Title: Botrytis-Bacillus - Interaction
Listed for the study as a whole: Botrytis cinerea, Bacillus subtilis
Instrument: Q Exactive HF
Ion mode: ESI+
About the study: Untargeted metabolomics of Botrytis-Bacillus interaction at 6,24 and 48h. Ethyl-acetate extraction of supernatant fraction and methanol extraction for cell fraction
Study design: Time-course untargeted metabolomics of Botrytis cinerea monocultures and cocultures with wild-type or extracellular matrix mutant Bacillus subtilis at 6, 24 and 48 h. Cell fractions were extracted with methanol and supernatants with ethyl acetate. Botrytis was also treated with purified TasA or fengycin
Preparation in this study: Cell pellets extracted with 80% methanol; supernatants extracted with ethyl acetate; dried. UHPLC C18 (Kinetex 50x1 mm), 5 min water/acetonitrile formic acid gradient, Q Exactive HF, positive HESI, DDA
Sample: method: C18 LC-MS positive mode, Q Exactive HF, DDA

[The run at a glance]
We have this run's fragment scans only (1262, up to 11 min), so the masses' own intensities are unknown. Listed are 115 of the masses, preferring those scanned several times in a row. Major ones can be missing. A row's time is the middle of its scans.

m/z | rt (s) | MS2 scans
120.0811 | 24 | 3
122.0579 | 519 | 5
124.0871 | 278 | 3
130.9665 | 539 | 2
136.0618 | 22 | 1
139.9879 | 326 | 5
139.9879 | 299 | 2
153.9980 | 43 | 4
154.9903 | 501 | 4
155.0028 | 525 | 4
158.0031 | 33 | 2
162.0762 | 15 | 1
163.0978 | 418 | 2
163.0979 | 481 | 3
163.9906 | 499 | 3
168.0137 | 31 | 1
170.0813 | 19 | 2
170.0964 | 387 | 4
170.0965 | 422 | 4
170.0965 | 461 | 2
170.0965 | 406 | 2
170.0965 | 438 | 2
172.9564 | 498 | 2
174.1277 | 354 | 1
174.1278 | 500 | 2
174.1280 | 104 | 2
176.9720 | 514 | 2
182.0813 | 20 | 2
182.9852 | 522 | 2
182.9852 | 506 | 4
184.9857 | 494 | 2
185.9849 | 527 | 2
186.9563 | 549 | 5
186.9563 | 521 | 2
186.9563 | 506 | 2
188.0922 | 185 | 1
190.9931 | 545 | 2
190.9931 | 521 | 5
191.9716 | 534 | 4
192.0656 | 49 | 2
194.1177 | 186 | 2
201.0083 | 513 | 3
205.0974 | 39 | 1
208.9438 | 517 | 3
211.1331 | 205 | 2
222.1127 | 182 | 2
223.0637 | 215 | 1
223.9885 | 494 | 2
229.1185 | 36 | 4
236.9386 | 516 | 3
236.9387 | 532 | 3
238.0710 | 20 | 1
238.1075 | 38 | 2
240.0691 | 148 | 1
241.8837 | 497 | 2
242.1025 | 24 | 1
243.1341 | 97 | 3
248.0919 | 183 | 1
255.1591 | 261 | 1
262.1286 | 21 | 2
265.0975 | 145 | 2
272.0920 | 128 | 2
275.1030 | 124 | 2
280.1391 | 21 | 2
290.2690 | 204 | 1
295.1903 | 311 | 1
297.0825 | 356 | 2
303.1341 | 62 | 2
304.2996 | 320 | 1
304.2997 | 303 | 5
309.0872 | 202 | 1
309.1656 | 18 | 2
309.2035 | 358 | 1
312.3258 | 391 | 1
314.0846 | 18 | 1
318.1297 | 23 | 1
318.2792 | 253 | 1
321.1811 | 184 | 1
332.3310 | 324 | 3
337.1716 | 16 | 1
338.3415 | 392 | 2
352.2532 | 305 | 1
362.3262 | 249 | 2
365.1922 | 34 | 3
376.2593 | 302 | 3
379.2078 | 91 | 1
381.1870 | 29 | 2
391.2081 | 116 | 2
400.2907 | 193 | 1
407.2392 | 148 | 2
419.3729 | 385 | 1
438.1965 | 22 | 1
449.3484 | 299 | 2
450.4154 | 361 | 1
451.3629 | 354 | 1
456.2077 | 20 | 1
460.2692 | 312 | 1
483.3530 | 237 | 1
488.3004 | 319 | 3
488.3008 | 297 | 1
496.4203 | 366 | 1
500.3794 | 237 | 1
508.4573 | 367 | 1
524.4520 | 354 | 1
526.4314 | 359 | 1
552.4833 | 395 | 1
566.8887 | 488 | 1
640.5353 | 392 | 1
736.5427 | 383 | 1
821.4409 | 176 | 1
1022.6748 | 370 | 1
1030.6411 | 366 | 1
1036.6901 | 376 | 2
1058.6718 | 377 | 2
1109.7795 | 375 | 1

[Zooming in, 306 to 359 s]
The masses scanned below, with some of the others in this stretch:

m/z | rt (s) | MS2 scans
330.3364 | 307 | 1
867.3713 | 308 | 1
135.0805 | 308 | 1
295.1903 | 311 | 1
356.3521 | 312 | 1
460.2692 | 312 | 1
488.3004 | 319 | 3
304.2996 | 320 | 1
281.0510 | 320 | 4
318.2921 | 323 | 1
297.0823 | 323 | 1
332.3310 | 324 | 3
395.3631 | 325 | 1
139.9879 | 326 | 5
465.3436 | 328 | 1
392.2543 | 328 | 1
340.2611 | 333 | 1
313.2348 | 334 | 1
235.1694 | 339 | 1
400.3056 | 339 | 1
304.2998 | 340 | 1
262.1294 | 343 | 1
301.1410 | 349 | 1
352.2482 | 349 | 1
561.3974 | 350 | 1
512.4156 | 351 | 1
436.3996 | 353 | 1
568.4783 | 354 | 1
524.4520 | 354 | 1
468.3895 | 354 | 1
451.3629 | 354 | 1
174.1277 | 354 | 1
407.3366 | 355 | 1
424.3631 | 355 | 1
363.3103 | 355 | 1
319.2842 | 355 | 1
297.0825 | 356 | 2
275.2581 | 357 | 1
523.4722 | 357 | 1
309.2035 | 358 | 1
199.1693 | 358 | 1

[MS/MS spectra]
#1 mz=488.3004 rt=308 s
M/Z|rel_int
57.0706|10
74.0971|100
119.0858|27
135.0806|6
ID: Tentative formulas, best first: C28H42NO6+ 0.75. If C28H42NO6+: fragments: 135.0806 C9H11O+, 119.0858 C9H11+, 74.0971 C4H12N+, 57.0706 C4H9+.

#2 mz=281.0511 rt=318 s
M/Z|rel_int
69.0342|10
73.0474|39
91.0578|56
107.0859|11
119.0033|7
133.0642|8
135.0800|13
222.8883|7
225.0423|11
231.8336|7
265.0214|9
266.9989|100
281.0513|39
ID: Likely siloxane background ion.

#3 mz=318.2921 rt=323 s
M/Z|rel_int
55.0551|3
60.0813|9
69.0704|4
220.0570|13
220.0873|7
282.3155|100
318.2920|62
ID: Ion formula probably C19H41ClN+.
Peak assignments: 318.2920 C19H41ClN+ (precursor); 282.3155 C19H40N+ (loss of HCl); 69.0704 C5H9+; 60.0813 C3H10N+

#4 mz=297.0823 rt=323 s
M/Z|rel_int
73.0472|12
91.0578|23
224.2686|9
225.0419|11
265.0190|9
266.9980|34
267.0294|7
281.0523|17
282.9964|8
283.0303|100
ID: Probably not a sample metabolite as such: iron adduct ion, FeC10H25O4S+.

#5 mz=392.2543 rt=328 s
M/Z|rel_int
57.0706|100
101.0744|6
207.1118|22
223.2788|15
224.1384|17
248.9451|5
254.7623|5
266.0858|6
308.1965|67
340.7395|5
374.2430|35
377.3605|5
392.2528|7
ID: Ion formula probably C21H34N3O4+. The call may need more than this one scan.

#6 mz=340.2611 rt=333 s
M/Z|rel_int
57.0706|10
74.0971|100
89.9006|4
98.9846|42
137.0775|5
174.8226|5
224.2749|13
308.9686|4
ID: By mass alone: 74.0971 C4H12N+, 57.0706 C4H9+.

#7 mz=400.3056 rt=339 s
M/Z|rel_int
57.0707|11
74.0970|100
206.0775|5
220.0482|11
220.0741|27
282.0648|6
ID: Ion formula probably C22H42NO5+.
Peak assignments: 74.0970 C4H12N+; 57.0707 C4H9+

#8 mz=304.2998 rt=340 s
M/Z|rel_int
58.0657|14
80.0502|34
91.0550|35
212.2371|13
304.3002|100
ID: Tentatively Benzododecinium, CCCCCCCCCCCC[N+](C)(C)Cc1ccccc1 or a related isomer (C21H38N, [M]+).
Peak assignments: 304.3002 C21H38N+ (precursor); 212.2371 C14H30N+ (loss of C7H8); 91.0550 C7H7+; 80.0502 C5H6N+; 58.0657 C3H8N+

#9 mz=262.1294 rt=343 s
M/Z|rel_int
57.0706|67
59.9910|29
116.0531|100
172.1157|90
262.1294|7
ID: C12H24NOS2+; most likely C12H23NOS2 as [M+H]+. No structure assigned.
Peak assignments: 262.1294 C12H24NOS2+ (precursor); 172.1157 C9H18NS+ (loss of C3H6OS); 116.0531 C5H10NS+ (loss of C7H14OS); 59.9910 CH2NS+; 57.0706 C4H9+
Candidates for C12H23NOS2 [M+H]+, with the chance of each: CCCCN(CCCC)C(=S)SCC(C)=O (in silico), p=0.15; CCCCN(CCCC)C(=S)SCC1CO1 (in silico), p=0.03; none of these, p=0.82

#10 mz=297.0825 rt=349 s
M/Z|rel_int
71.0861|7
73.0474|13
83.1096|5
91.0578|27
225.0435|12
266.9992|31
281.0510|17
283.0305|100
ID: Probably not a sample metabolite as such: iron adduct ion, FeC10H25O4S+.

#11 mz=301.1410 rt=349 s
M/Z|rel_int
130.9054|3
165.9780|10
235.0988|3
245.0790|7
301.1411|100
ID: Ion formula probably C16H22NaO4+.

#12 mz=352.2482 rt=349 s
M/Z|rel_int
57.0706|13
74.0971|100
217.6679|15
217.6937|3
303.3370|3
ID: Composition C20H34NO4+; not identified further.
Peak assignments: 74.0971 C4H12N+; 57.0706 C4H9+

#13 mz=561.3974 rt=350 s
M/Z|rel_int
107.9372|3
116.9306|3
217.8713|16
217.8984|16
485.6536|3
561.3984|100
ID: Composition C28H58NaO9+; not identified further. This ion alone may not settle the call.

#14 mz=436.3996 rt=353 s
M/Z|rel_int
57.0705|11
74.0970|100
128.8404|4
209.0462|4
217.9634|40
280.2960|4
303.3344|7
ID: By mass alone: 74.0970 C4H12N+, 57.0705 C4H9+.

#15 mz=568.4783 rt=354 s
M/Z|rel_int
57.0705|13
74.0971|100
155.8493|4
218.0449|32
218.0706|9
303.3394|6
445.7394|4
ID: By mass alone: 74.0971 C4H12N+, 57.0705 C4H9+.

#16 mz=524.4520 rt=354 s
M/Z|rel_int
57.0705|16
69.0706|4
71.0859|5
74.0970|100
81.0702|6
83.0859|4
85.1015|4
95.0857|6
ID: By mass alone: 95.0857 C7H11+, 81.0702 C6H9+, 74.0970 C4H12N+, 71.0859 C5H11+, 57.0705 C4H9+.

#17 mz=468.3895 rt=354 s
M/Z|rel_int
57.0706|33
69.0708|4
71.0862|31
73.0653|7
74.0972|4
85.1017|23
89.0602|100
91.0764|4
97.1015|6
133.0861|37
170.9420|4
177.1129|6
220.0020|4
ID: Tentatively Hexaethylene glycol monododecyl ether, CCCCCCCCCCCCOCCOCCOCCOCCOCCOCCO or a related isomer (C24H50O7, [M+NH4]+). Class: Organooxygen compounds.
Peak assignments: 97.1015 C7H13+; 85.1017 C6H13+; 73.0653 C4H9O+; 71.0862 C5H11+; 69.0708 C5H9+; 57.0706 C4H9+

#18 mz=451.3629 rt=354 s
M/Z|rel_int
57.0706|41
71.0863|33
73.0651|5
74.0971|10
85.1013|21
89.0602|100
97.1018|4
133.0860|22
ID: Elutes with scan 17, and together they fit one molecule, C24H50O7, as [M+NH4]+ there and [M+H]+ here. Tentatively Hexaethylene glycol monododecyl ether, CCCCCCCCCCCCOCCOCCOCCOCCOCCOCCO or a related isomer (C24H50O7, [M+H]+). Class: Organooxygen compounds.
Peak assignments: 97.1018 C7H13+; 85.1013 C6H13+; 73.0651 C4H9O+; 71.0863 C5H11+; 57.0706 C4H9+

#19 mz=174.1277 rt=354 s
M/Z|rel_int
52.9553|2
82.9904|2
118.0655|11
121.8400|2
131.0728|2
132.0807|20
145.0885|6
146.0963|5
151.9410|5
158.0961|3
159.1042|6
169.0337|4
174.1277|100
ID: Tentatively 2,2,4-Trimethyl-1,2-dihydroquinoline, CC1=CC(C)(C)Nc2ccccc21 (C12H15N, [M+H]+). Class: Quinolines and derivatives.
Peak assignments: 174.1277 C12H16N+ (precursor); 159.1042 C11H13N+•; 158.0961 C11H12N+ (loss of CH4); 146.0963 C10H12N+ (loss of C2H4); 145.0885 C10H11N+•; 132.0807 C9H10N+ (loss of C3H6); 131.0728 C9H9N+•; 118.0655 C8H8N+ (loss of C4H8)
Candidates for C12H15N [M+H]+, with the chance of each: 2,2,4-Trimethyl-1,2-dihydroquinoline, CC1=CC(C)(C)Nc2ccccc21, p=0.63; none of these, p=0.37

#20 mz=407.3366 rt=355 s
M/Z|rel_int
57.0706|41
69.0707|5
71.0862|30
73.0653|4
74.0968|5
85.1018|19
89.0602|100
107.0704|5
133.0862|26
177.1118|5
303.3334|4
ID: [M+H]+ of C22H46O6; probably Laureth-5, CCCCCCCCCCCCOCCOCCOCCOCCOCCO or a near isomer. Class: Organooxygen compounds.
Peak assignments: 107.0704 C4H11O3+; 85.1018 C6H13+; 71.0862 C5H11+; 69.0707 C5H9+; 57.0706 C4H9+

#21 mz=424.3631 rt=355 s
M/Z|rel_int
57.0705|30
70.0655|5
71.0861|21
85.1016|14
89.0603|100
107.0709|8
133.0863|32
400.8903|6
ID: Comes out with scan 20, and together they fit one molecule, C22H46O6, as [M+H]+ there and [M+NH4]+ here. Tentatively Laureth-5, CCCCCCCCCCCCOCCOCCOCCOCCOCCO or a related isomer (C22H46O6, [M+NH4]+). Class: Organooxygen compounds.
Peak assignments: 107.0709 C4H11O3+; 85.1016 C6H13+; 71.0861 C5H11+; 57.0705 C4H9+

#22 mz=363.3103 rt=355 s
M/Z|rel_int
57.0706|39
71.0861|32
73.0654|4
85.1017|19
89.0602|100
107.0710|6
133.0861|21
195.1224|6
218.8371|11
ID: [M+H]+ of C20H42O5; probably 3,6,9,12-Tetraoxatetracosan-1-ol, CCCCCCCCCCCCOCCOCCOCCOCCO or a near isomer. Class: Organooxygen compounds.
Peak assignments: 195.1224 C8H19O5+ (loss of C12H24); 107.0710 C4H11O3+; 85.1017 C6H13+; 73.0654 C4H9O+; 71.0861 C5H11+; 57.0706 C4H9+

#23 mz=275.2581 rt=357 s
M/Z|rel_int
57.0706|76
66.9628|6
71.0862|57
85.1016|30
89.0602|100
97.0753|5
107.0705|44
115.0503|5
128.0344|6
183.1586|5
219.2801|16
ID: [M+H]+ of C16H34O3; probably 2-(2-dodecoxyethoxy)ethanol, CCCCCCCCCCCCOCCOCCO or a near isomer. Class: Organooxygen compounds.
Peak assignments: 107.0705 C4H11O3+ (loss of C12H24); 85.1016 C6H13+ (loss of C10H22O3); 71.0862 C5H11+; 57.0706 C4H9+

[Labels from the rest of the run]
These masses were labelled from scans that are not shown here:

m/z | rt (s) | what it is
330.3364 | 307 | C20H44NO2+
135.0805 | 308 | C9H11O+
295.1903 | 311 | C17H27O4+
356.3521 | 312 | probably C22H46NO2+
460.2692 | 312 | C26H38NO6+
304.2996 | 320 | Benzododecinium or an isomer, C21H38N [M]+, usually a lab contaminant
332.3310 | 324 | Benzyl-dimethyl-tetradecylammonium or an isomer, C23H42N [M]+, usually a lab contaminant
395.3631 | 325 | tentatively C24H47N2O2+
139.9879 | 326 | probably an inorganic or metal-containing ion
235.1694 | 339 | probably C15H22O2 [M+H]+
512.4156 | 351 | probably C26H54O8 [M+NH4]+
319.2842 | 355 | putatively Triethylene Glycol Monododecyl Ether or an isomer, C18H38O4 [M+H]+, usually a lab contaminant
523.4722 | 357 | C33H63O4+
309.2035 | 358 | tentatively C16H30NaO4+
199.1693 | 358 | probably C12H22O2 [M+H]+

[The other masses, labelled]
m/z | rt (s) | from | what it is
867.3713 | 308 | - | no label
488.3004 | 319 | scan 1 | no label
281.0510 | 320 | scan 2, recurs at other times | probably a siloxane background ion (perhaps background, or a peak's tail)
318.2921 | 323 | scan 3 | tentatively C19H41ClN+
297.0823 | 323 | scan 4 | probably an iron adduct ion
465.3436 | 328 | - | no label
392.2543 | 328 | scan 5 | tentatively C21H34N3O4+
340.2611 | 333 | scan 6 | no label
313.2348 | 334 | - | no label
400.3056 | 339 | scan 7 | tentatively C22H42NO5+
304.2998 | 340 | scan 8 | tentatively Benzododecinium or an isomer, C21H38N [M]+, usually a lab contaminant
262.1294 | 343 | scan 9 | probably C12H23NOS2 [M+H]+
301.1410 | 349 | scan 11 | tentatively C16H22NaO4+
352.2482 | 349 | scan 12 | C20H34NO4+
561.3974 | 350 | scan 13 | probably C28H58NaO9+
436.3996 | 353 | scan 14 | no label
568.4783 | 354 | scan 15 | no label
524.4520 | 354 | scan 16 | no label
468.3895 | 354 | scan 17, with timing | probably [M+NH4]+ of the molecule that gives 451.3629 (tentatively Hexaethylene glycol monododecyl ether or an isomer), usually a lab contaminant
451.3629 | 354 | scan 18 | tentatively Hexaethylene glycol monododecyl ether or an isomer, C24H50O7 [M+H]+, usually a lab contaminant
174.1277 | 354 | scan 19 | tentatively 2,2,4-Trimethyl-1,2-dihydroquinoline, C12H15N [M+H]+, usually a lab contaminant
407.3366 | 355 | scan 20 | likely Laureth-5 or an isomer, C22H46O6 [M+H]+, usually a lab contaminant
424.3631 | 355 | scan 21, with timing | probably [M+NH4]+ of the molecule that gives 407.3366 (likely Laureth-5 or an isomer), usually a lab contaminant
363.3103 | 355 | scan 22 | likely 3,6,9,12-Tetraoxatetracosan-1-ol or an isomer, C20H42O5 [M+H]+, usually a lab contaminant
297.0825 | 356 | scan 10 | probably an iron adduct ion
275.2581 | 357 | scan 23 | likely 2-(2-dodecoxyethoxy)ethanol or an isomer, C16H34O3 [M+H]+, usually a lab contaminant

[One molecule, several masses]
- At 354 s, 2 masses probably come from one molecule, tentatively Hexaethylene glycol monododecyl ether or an isomer (C24H50O7), usually a lab contaminant: 451.3629 [M+H]+ and 468.3895 [M+NH4]+.
- At 355 s, 2 masses probably come from one molecule, likely Laureth-5 or an isomer (C22H46O6), usually a lab contaminant: 407.3366 [M+H]+ and 424.3631 [M+NH4]+.